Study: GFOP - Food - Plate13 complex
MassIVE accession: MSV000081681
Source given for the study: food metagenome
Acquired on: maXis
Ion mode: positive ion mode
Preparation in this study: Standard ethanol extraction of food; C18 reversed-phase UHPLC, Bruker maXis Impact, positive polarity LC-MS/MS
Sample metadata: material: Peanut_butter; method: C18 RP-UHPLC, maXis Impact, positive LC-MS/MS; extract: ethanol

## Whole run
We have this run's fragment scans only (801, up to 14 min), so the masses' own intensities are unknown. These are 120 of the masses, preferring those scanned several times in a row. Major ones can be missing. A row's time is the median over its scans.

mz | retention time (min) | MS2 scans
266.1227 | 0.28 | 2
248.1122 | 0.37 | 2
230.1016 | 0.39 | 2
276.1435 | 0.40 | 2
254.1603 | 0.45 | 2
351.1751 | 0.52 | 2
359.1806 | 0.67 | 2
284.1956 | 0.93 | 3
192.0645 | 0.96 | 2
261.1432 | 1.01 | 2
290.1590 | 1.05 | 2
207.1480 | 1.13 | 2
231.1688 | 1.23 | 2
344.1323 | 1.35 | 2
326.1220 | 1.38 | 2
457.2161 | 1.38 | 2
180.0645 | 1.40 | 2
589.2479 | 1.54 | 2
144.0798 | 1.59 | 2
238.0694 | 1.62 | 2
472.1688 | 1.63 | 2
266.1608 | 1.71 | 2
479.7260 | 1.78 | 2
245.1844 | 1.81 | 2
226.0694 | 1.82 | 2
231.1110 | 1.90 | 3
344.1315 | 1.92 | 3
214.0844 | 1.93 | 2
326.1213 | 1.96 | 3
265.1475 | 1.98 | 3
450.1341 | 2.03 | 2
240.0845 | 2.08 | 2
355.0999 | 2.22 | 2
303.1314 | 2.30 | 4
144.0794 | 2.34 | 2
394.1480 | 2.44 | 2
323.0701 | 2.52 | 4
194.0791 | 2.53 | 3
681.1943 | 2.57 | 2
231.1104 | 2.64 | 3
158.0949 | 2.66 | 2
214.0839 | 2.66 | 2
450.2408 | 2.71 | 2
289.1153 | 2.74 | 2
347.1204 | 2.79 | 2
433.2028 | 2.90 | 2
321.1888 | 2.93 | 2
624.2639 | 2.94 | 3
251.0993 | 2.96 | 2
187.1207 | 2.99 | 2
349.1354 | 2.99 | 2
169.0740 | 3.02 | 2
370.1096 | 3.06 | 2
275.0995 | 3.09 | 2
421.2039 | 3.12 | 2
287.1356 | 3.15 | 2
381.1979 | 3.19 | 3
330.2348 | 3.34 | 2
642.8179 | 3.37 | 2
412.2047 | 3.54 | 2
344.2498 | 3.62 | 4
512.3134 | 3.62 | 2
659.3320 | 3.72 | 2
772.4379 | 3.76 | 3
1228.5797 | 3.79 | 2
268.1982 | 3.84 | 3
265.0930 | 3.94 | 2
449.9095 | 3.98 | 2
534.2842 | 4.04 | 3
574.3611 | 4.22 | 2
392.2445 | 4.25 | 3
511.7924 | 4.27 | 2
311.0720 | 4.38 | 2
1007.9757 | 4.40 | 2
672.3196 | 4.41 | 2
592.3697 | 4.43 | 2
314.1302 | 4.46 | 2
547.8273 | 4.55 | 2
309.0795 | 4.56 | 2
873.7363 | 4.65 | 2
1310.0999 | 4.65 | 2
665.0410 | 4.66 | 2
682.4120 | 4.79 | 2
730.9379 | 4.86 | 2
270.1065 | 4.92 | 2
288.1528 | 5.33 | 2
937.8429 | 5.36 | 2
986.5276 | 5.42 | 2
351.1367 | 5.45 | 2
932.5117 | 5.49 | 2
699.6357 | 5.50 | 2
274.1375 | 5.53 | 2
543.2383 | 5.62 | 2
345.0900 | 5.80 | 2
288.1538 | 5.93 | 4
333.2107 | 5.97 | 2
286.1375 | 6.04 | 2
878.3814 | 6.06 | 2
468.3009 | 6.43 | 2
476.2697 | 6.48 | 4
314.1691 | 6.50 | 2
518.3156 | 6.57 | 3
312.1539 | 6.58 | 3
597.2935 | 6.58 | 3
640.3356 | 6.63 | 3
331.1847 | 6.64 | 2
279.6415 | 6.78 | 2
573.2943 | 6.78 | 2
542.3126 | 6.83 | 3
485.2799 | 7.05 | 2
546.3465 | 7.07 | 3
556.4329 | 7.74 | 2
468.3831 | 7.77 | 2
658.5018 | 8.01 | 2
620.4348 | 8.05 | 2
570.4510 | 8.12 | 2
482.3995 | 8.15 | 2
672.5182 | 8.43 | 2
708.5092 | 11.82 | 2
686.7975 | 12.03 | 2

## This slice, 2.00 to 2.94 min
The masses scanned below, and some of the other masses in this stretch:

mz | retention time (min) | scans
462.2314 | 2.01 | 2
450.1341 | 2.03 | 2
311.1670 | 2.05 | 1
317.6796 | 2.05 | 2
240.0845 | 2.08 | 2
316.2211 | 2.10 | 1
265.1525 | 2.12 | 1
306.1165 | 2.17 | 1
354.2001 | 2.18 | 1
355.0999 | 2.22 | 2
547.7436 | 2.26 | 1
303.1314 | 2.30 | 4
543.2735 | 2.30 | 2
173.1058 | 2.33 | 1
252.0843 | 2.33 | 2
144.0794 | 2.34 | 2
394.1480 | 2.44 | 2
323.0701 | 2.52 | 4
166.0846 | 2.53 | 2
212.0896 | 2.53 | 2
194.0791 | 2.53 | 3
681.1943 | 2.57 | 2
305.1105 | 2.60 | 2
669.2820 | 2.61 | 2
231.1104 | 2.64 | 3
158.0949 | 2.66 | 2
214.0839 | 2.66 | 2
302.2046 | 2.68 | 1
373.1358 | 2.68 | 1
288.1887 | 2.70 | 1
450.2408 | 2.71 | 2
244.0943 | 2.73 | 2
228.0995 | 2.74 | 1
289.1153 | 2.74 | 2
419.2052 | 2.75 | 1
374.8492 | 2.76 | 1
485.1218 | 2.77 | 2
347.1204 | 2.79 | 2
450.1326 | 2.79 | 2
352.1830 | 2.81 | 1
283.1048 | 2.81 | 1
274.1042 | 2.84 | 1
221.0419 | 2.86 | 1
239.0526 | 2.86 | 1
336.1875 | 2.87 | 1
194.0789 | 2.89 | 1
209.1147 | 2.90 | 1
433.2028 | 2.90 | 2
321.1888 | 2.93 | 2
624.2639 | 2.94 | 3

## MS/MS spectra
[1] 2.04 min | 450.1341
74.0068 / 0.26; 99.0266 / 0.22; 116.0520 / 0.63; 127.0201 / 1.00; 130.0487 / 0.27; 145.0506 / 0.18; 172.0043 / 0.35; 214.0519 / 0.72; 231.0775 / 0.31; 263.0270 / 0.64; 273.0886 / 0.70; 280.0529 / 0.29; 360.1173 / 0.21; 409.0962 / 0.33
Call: [M+H]+ of C17H27N3O7S2; a weak lead is CC=CSCC(NC(=O)CCC(N)C(=O)O)C(=O)NC(CS(=O)C=CC)C(=O)O or something close to it.
Fragment ions: 74.0068 = C2H4NS+ | 99.0266 = C5H7S+ | 116.0520 = C5H10NS+ | 127.0201 = C6H7OS+ | 130.0487 = C5H8NO3+ | 172.0043 = C6H6NO3S+ | 214.0519 = C9H12NO3S+ | 360.1173 = C14H22N3O6S+ loss of C3H6OS

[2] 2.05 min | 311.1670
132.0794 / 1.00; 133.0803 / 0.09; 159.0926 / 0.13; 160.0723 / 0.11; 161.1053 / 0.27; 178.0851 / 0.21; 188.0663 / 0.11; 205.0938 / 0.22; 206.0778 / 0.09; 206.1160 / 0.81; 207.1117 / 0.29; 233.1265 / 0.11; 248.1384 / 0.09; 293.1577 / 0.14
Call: Neutral losses: H2O to 293.1577. Tentative formulas, best first: C14H23N4O4+ 0.37.

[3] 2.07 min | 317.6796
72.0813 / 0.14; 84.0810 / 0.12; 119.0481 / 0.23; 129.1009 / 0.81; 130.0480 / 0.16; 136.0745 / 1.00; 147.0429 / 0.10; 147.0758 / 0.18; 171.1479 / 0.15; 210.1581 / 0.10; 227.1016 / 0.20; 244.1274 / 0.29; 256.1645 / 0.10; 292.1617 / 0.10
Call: Fragments with one fitting formula: 84.0810 C5H10N+, 72.0813 C4H10N+.

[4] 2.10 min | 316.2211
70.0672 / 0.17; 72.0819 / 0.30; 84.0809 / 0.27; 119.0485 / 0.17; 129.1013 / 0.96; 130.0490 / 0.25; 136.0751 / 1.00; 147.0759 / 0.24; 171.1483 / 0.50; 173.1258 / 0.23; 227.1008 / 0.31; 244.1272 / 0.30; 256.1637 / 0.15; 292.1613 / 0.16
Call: C15H30N3O4+; most likely C15H29N3O4 as [M+H]+. No structure assigned.
Fragment ions: 72.0819 = C4H10N+ | 84.0809 = C5H10N+ | 119.0485 = C8H7O+ | 129.1013 = C6H13N2O+ | 130.0490 = C5H8NO3+ | 136.0751 = C8H10NO+ | 147.0759 = C5H11N2O3+ | 171.1483 = C9H19N2O+ | 173.1258 = C8H17N2O2+ | 244.1272 = C10H18N3O4+ loss of C5H12 | 256.1637 = C12H22N3O3+ loss of C3H8O

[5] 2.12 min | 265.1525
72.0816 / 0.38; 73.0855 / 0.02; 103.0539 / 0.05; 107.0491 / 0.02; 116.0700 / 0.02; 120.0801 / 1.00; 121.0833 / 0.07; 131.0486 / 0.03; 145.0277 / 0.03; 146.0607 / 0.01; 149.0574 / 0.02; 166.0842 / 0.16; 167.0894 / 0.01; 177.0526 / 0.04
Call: C14H21N2O3+; most likely C14H20N2O3 as [M+H]+. No structure assigned. Class: Carboxylic acids and derivatives.
Fragment ions: 72.0816 = C4H10N+ | 103.0539 = C8H7+ | 120.0801 = C8H10N+ | 166.0842 = C9H12NO2+ loss of C5H9NO | 177.0526 = C10H9O3+ loss of C4H12N2
Candidates for C14H20N2O3 [M+H]+, with the chance of each: Valylphenylalanine, CC(C)C(N)C(=O)NC(Cc1ccccc1)C(=O)O 10% | other 90%

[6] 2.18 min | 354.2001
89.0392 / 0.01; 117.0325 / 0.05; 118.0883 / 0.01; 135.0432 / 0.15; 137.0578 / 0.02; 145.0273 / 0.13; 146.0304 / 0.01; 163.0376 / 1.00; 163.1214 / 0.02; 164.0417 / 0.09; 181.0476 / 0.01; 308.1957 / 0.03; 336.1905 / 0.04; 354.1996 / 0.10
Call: Tentative formulas, best first: C17H28N3O5+ 0.70. Top candidate: [M+H]+ of C17H27N3O5. Under C17H28N3O5+: assigned ions: 336.1905 C17H26N3O4+, 163.0376 C9H7O3+, 145.0273 C9H5O2+, 135.0432 C8H7O2+, 117.0325 C8H5O+.

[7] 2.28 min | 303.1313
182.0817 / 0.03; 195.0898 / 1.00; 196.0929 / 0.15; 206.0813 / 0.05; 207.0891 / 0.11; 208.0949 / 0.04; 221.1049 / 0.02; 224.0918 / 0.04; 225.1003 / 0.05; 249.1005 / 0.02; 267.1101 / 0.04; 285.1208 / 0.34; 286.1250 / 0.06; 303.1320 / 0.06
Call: [M+H]+ of C16H18N2O4; best candidate, uncertain: Aspergillspin B, OCC(O)C(O)CC(O)c1nccc2c1[nH]c1ccccc12. Class: Harmala alkaloids.
Fragment ions: 195.0898 = C13H11N2+ | 206.0813 = C11H12NO3+ loss of C5H7NO | 207.0891 = C14H11N2+ | 225.1003 = C14H13N2O+ loss of C2H6O3 | 285.1208 = C16H17N2O3+ loss of H2O | 303.1320 = C16H19N2O4+ precursor
Candidates for C16H18N2O4 [M+H]+, with the chance of each: Aspergillspin B, OCC(O)C(O)CC(O)c1nccc2c1[nH]c1ccccc12 63% | other 37%

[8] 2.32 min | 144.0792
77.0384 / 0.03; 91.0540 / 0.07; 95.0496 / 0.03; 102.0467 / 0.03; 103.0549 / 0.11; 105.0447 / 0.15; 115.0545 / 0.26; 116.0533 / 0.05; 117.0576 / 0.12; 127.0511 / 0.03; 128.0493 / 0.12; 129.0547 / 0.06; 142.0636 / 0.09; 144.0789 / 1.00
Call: Ion formula C10H10N+; adduct and structure open. May be an in-source fragment.
Fragment ions: 77.0384 = C6H5+ loss of C4H5N | 91.0540 = C7H7+ loss of C3H3N | 103.0549 = C8H7+ loss of C2H3N | 115.0545 = C9H7+ loss of CH3N | 128.0493 = C9H6N+ loss of CH4 | 144.0789 = C10H10N+ precursor

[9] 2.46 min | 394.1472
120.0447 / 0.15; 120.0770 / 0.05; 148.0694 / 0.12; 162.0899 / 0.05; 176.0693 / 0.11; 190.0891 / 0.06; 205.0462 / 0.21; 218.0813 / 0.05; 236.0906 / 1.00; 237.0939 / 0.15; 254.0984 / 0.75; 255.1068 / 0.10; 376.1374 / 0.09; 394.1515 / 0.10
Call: Tentative composition C19H24NO8+.
Fragment ions: 120.0447 = C7H6NO+ | 162.0899 = C10H12NO+ | 176.0693 = C10H10NO2+ | 205.0462 = C11H9O4+ | 218.0813 = C12H12NO3+ | 236.0906 = C12H14NO4+ | 255.1068 = C9H19O8+ | 376.1374 = C19H22NO7+ loss of H2O | 394.1515 = C19H24NO8+ precursor

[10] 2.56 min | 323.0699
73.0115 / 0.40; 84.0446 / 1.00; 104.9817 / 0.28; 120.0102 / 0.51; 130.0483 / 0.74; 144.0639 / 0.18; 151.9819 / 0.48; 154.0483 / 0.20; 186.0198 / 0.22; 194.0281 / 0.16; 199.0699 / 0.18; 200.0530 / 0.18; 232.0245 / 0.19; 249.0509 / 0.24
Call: [M+H]+ of C11H18N2O5S2; best candidate, uncertain: gamma-glutamyl-S-allylmercaptocysteine, C=CCSSCC(NC(=O)CCC(N)C(=O)O)C(=O)O. Class: Carboxylic acids and derivatives.
Fragment ions: 73.0115 = C3H5S+ | 84.0446 = C4H6NO+ | 120.0102 = C3H6NO2S+ | 130.0483 = C5H8NO3+ | 144.0639 = C6H10NO3+ | 151.9819 = C3H6NO2S2+ | 154.0483 = C7H8NO3+ | 186.0198 = C7H8NO3S+ | 194.0281 = C6H12NO2S2+ | 199.0699 = C8H11N2O4+ | 232.0245 = C8H10NO5S+ loss of C3H9NS | 249.0509 = C8H13N2O5S+ loss of C3H6S
Candidates for C11H18N2O5S2 [M+H]+, with the chance of each: gamma-glutamyl-S-allylmercaptocysteine, C=CCSSCC(NC(=O)CCC(N)C(=O)O)C(=O)O 68% | other 32%

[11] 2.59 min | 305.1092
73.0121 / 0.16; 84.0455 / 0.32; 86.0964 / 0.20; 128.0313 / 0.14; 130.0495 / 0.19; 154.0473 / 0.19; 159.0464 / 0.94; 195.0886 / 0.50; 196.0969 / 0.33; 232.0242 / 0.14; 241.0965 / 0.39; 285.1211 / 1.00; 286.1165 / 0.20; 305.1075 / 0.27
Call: Fragments with one fitting formula: 86.0964 C5H12N+, 84.0455 C4H6NO+.

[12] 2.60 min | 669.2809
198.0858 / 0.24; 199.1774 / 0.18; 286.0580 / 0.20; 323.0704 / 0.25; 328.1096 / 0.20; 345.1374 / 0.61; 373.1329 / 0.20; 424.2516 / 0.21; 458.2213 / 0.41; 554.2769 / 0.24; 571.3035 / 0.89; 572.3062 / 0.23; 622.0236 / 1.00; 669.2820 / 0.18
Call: Neutral losses: H3PO4 to 571.3035.

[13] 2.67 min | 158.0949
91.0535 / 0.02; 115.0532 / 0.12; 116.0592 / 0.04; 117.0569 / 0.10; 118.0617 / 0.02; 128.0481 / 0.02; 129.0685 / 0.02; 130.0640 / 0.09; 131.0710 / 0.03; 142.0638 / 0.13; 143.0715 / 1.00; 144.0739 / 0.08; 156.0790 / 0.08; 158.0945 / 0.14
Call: Ion formula C11H12N+; adduct and structure open. May be an in-source fragment.
Fragment ions: 115.0532 = C9H7+ loss of C2H5N | 130.0640 = C9H8N+ loss of C2H4 | 142.0638 = C10H8N+ loss of CH4 | 158.0945 = C11H12N+ precursor

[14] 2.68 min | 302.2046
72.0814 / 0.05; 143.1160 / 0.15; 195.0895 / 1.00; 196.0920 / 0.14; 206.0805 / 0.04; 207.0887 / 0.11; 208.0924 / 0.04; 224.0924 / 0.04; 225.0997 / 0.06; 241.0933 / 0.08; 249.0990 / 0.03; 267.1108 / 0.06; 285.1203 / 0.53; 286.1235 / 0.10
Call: C14H28N3O4+; most likely C14H27N3O4 as [M+H]+. No structure assigned. Some main peaks are unassigned, so the spectrum may be mixed.

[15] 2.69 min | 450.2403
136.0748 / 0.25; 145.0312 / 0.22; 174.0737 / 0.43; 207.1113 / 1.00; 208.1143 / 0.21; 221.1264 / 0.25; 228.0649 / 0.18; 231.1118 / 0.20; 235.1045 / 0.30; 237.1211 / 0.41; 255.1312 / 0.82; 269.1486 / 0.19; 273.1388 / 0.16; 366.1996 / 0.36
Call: Tentative formulas, best first: C23H36N3O4S+ 0.09.

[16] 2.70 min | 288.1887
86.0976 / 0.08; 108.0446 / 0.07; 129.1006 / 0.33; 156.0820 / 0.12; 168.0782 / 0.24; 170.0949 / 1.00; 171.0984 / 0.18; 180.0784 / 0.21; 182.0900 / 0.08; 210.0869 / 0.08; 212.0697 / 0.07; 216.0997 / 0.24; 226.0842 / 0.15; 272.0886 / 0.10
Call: Fragments with one fitting formula: 86.0976 C5H12N+. Tentative formulas, best first: C13H26N3O4+ 0.20.

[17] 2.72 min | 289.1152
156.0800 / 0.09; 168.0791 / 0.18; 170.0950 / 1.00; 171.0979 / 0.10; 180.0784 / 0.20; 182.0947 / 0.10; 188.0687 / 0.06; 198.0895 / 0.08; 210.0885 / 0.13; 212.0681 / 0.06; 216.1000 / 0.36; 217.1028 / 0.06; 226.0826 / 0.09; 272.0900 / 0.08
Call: C15H17N2O4+; most likely C15H16N2O4 as [M+H]+. No structure assigned.
Fragment ions: 156.0800 = C11H10N+ | 168.0791 = C12H10N+ | 170.0950 = C12H12N+ | 180.0784 = C13H10N+ | 182.0947 = C13H12N+ | 188.0687 = C11H10NO2+ | 198.0895 = C13H12NO+ loss of C2H5NO3 | 210.0885 = C14H12NO+ loss of CH5NO3 | 212.0681 = C13H10NO2+ loss of C2H7NO2 | 216.1000 = C13H14NO2+ loss of C2H3NO2 | 226.0826 = C14H12NO2+ loss of CH5NO2 | 272.0900 = C15H14NO4+ loss of NH3
Candidates for C15H16N2O4 [M+H]+, with the chance of each: O=C(O)CCC1NC(C(=O)O)Cc2c1[nH]c1ccccc21 49% | O=C(O)CCC1(C(=O)O)NCCc2c1[nH]c1ccccc21 9% | other 42%

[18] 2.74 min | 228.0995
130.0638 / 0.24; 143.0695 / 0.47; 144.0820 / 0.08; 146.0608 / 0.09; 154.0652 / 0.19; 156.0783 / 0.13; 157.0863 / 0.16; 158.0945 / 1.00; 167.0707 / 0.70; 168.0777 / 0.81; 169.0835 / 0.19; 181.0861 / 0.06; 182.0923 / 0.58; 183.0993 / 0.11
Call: Ion formula C14H14NO2+; adduct and structure open.
Fragment ions: 130.0638 = C9H8N+ loss of C5H6O2 | 146.0608 = C9H8NO+ loss of C5H6O | 154.0652 = C11H8N+ loss of C3H6O2 | 156.0783 = C11H10N+ loss of C3H4O2 | 158.0945 = C11H12N+ loss of C3H2O2

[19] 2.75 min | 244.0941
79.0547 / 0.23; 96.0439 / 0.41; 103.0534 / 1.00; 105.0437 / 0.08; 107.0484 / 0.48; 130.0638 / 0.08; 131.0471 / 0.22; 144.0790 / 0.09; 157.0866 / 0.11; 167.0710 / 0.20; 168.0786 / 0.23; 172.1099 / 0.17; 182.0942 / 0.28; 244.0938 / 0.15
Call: C14H14NO3+; most likely C14H13NO3 as [M+H]+. No structure assigned.
Fragment ions: 79.0547 = C6H7+ | 96.0439 = C5H6NO+ | 103.0534 = C8H7+ | 107.0484 = C7H7O+ | 130.0638 = C9H8N+ | 131.0471 = C9H7O+ | 144.0790 = C10H10N+ | 167.0710 = C9H11O3+ loss of C5H3N | 168.0786 = C12H10N+ loss of C2H4O3 | 172.1099 = C12H14N+ loss of C2O3 | 182.0942 = C13H12N+ loss of CH2O3 | 244.0938 = C14H14NO3+ precursor
Candidates, with the chance of each: 3-phenyl-2-pyridin-2-yloxypropanoic acid, O=C(O)C(Cc1ccccc1)Oc1ccccn1 as [M+H]+ 15% | 2-(2-formylpyrrol-1-yl)-3-phenylpropanoic acid, O=Cc1cccn1C(Cc1ccccc1)C(=O)O as [M+H]+ 6% | 2-(3-hydroxypyridin-1-ium-1-yl)-3-phenylpropanoate, O=C(O)C(Cc1ccccc1)[n+]1cccc(O)c1 as [M]+ 4% | 3-(4-oxo-1-pyridinyl)-2-phenylpropanoic acid, O=C(O)C(Cn1ccc(=O)cc1)c1ccccc1 as [M+H]+ 4% | other 71%

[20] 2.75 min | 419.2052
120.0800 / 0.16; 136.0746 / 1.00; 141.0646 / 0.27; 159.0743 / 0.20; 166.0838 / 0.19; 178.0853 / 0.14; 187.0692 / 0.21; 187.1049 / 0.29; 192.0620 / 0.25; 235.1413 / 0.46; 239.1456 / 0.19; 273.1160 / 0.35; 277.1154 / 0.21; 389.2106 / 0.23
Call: Neutral losses: C6H12O6 to 239.1456.

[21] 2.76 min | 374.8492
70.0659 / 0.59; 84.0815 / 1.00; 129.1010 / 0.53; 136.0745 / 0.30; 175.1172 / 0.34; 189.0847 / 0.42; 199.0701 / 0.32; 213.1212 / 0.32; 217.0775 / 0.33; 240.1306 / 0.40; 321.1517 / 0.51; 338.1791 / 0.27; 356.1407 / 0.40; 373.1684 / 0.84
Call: Fragments with one fitting formula: 84.0815 C5H10N+, 70.0659 C4H8N+.

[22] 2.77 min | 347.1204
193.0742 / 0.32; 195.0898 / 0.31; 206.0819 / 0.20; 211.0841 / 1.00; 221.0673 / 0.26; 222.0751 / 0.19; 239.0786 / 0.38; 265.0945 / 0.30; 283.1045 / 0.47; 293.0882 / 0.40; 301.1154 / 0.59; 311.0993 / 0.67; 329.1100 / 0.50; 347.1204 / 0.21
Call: C17H19N2O6+; most likely C17H18N2O6 as [M+H]+. No structure assigned.
Fragment ions: 193.0742 = C13H9N2+ | 195.0898 = C13H11N2+ | 206.0819 = C11H12NO3+ | 211.0841 = C13H11N2O+ | 222.0751 = C11H12NO4+ | 239.0786 = C14H11N2O2+ | 265.0945 = C16H13N2O2+ | 283.1045 = C16H15N2O3+ loss of CH2O2 + H2O | 301.1154 = C16H17N2O4+ loss of CH2O2 | 311.0993 = C17H15N2O4+ loss of 2 H2O | 329.1100 = C17H17N2O5+ loss of H2O | 347.1204 = C17H19N2O6+ precursor
Candidates for C17H18N2O6 [M+H]+, with the chance of each: O=C(O)c1cc2c([nH]c3ccccc32)c(C(O)CC(O)C(O)CO)n1 (in silico) 14% | other 86%

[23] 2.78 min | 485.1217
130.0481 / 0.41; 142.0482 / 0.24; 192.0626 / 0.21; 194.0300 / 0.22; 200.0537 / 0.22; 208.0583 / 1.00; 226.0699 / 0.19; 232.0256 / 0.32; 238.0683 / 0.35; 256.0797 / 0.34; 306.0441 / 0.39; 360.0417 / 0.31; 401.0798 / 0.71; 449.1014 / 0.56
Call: Neutral losses: 2 H2O to 449.1014. Tentative formulas, best first: C16H25N2O15+ 0.16.

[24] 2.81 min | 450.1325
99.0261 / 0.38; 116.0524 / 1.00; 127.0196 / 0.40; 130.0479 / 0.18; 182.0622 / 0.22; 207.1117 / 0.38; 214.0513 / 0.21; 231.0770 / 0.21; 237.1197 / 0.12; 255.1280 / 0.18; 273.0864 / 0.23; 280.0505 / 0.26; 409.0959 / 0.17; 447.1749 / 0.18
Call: [M+H]+ of C17H27N3O7S2; a weak lead is CC=CSCC(NC(=O)CCC(N)C(=O)O)C(=O)NC(CS(=O)C=CC)C(=O)O or something close to it.
Fragment ions: 99.0261 = C5H7S+ | 116.0524 = C5H10NS+ | 127.0196 = C6H7OS+ | 130.0479 = C5H8NO3+ | 182.0622 = C9H12NOS+ | 207.1117 = C11H15N2O2+ | 214.0513 = C9H12NO3S+

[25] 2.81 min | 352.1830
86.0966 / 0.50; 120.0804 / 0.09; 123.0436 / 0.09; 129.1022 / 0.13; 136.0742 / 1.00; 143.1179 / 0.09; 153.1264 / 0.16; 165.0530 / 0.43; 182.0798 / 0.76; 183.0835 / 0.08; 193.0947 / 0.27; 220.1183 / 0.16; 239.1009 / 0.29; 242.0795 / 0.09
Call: C17H26N3O5+; most likely C17H25N3O5 as [M+H]+. No structure assigned. Class: Polypeptides.
Fragment ions: 86.0966 = C5H12N+ | 120.0804 = C8H10N+ | 123.0436 = C7H7O2+ | 129.1022 = C6H13N2O+ | 136.0742 = C8H10NO+ | 143.1179 = C7H15N2O+ | 153.1264 = C10H17O+ | 165.0530 = C9H9O3+ | 182.0798 = C9H12NO3+ | 193.0947 = C10H13N2O2+ | 220.1183 = C9H18NO5+ | 239.1009 = C11H15N2O4+ | 242.0795 = C14H12NO3+
Candidates for C17H25N3O5 [M+H]+, with the chance of each: Leu-Gly-Tyr, CC(C)CC(N)C(=O)NCC(=O)NC(Cc1ccc(O)cc1)C(=O)O 51% | Ile-Gly-Tyr, CCC(C)C(N)C(=O)NCC(=O)NC(Cc1ccc(O)cc1)C(=O)O 7% | Gly-Leu-Tyr, CC(C)CC(NC(=O)CN)C(=O)NC(Cc1ccc(O)cc1)C(=O)O 4% | other 38%

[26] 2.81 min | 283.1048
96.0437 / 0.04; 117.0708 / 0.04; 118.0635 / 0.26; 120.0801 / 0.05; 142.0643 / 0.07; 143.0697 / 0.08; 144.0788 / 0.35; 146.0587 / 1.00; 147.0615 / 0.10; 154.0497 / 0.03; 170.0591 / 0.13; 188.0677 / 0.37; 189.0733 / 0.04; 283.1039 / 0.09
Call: Ion formula C16H15N2O3+; adduct and structure open.
Fragment ions: 118.0635 = C8H8N+ | 120.0801 = C8H10N+ | 142.0643 = C10H8N+ | 144.0788 = C10H10N+ | 146.0587 = C9H8NO+ | 170.0591 = C11H8NO+ | 188.0677 = C11H10NO2+ loss of C5H5NO | 283.1039 = C16H15N2O3+ precursor
Candidates for C16H15N2O3 [M]+, with the chance of each: O=C(O)C(Cc1c[nH]c2ccccc12)[n+]1cccc(O)c1 (in silico) 23% | other 77%

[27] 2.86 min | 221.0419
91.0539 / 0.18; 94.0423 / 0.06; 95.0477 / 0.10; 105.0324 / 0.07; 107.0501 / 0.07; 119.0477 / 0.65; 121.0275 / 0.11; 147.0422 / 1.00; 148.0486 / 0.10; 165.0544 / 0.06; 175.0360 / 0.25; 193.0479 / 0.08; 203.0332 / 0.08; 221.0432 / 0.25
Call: Tentative composition C11H9O5+. Another ion of the same compound would help confirm this.
Fragment ions: 91.0539 = C7H7+ | 105.0324 = C7H5O+ | 107.0501 = C7H7O+ | 119.0477 = C8H7O+ | 121.0275 = C7H5O2+ | 147.0422 = C9H7O2+ loss of C2H2O3 | 165.0544 = C9H9O3+ loss of C2O2 | 193.0479 = C10H9O4+ loss of CO | 203.0332 = C11H7O4+ loss of H2O | 221.0432 = C11H9O5+ precursor

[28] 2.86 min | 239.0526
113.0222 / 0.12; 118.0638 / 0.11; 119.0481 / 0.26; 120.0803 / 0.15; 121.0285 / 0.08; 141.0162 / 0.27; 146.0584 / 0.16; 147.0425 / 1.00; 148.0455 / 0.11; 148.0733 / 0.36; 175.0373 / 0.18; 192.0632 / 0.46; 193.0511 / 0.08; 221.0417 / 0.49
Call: Neutral losses: H2O to 221.0417, CH2O2 + H2O to 175.0373. Tentative formulas, best first: C10H8N4NaO2+ 0.11.

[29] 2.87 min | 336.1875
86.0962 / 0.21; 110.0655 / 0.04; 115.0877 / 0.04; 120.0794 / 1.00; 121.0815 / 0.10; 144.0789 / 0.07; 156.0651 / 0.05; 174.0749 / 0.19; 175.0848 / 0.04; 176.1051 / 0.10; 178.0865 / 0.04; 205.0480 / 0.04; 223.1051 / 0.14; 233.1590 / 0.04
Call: C17H26N3O4+; most likely C17H25N3O4 as [M+H]+. No structure assigned.
Fragment ions: 86.0962 = C5H12N+ | 120.0794 = C8H10N+ | 144.0789 = C10H10N+ | 156.0651 = C7H10NO3+ | 174.0749 = C7H12NO4+ | 176.1051 = C11H14NO+ | 178.0865 = C10H12NO2+ | 205.0480 = C11H9O4+ | 223.1051 = C11H15N2O3+

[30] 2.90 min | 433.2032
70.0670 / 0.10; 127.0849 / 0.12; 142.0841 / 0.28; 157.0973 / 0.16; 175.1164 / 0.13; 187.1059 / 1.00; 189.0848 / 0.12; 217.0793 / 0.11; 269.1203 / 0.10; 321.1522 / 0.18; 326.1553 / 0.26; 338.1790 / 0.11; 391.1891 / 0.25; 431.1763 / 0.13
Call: No annotation.

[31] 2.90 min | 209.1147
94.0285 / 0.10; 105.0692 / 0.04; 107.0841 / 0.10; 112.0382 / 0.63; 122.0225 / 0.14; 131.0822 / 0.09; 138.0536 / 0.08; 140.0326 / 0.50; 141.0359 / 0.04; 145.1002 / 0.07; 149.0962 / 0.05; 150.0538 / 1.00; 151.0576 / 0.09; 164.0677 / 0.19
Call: Tentative composition C12H17O3+. Some main peaks are unassigned, so the spectrum may be mixed.

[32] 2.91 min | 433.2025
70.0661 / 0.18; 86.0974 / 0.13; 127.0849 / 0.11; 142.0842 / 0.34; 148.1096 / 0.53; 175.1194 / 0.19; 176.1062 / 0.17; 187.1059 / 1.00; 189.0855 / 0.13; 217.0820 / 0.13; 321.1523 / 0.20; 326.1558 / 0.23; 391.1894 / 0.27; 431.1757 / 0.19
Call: Neutral losses: C2H2O to 391.1894. Fragments with one fitting formula: 86.0974 C5H12N+, 70.0661 C4H8N+.

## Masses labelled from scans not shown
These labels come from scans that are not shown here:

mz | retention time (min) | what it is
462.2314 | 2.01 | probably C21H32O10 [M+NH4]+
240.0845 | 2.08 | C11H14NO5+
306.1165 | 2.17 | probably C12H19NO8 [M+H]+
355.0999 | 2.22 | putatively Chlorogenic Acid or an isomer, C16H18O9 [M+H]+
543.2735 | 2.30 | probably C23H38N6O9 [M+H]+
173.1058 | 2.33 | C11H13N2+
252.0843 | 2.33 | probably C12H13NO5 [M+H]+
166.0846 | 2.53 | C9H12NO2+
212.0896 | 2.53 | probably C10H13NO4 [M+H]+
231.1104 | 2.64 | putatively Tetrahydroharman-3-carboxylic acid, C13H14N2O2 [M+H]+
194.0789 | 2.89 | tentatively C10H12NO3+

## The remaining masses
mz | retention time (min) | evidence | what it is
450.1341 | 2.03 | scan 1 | tentatively CC=CSCC(NC(=O)CCC(N)C(=O)O)C(=O)NC(CS(=O)C=CC)C(=O)O or an isomer, C17H27N3O7S2 [M+H]+
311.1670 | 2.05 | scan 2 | unlabelled
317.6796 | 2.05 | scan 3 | unlabelled
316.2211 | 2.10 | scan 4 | probably C15H29N3O4 [M+H]+
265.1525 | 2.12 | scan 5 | probably C14H20N2O3 [M+H]+
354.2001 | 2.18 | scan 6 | unlabelled
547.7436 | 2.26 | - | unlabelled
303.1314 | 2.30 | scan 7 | tentatively Aspergillspin B, C16H18N2O4 [M+H]+
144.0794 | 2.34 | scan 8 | C10H10N+
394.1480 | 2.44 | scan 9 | tentatively C19H24NO8+
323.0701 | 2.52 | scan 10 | tentatively gamma-glutamyl-S-allylmercaptocysteine, C11H18N2O5S2 [M+H]+
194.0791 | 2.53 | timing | probably [M+H-H2O]+ of the molecule that gives 212.0896 (C10H13NO4)
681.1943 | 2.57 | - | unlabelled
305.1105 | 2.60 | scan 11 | unlabelled
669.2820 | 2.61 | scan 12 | unlabelled
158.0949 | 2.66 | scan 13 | C11H12N+
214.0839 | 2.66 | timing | probably [M+H-NH3]+ of the molecule that gives 231.1104 (putatively Tetrahydroharman-3-carboxylic acid)
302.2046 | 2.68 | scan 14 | probably C14H27N3O4 [M+H]+ (the spectrum may be mixed)
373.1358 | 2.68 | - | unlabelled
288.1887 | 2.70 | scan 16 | unlabelled
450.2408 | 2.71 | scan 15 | unlabelled
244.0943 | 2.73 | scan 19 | probably C14H13NO3 [M+H]+
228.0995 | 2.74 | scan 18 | C14H14NO2+
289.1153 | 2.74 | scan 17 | probably C15H16N2O4 [M+H]+
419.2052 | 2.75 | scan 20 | unlabelled
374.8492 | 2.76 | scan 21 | unlabelled
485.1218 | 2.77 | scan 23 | unlabelled
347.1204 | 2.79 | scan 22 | probably C17H18N2O6 [M+H]+
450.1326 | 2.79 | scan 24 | tentatively CC=CSCC(NC(=O)CCC(N)C(=O)O)C(=O)NC(CS(=O)C=CC)C(=O)O or an isomer, C17H27N3O7S2 [M+H]+
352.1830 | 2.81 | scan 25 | probably C17H25N3O5 [M+H]+
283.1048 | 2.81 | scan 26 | C16H15N2O3+
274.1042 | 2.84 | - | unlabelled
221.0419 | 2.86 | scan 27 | tentatively C11H9O5+
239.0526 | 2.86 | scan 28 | unlabelled
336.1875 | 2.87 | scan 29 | probably C17H25N3O4 [M+H]+
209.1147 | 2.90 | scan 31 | tentatively C12H17O3+ (the spectrum may be mixed)
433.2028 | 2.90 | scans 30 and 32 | unlabelled
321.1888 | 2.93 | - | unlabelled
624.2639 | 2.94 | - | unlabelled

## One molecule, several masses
- At 2.53 min, 2 masses probably come from one molecule, C10H13NO4: 212.0896 [M+H]+ and 194.0791 [M+H-H2O]+.
- At 2.64 min, 2 masses probably come from one molecule, putatively Tetrahydroharman-3-carboxylic acid (C13H14N2O2): 231.1104 [M+H]+ and 214.0839 [M+H-NH3]+.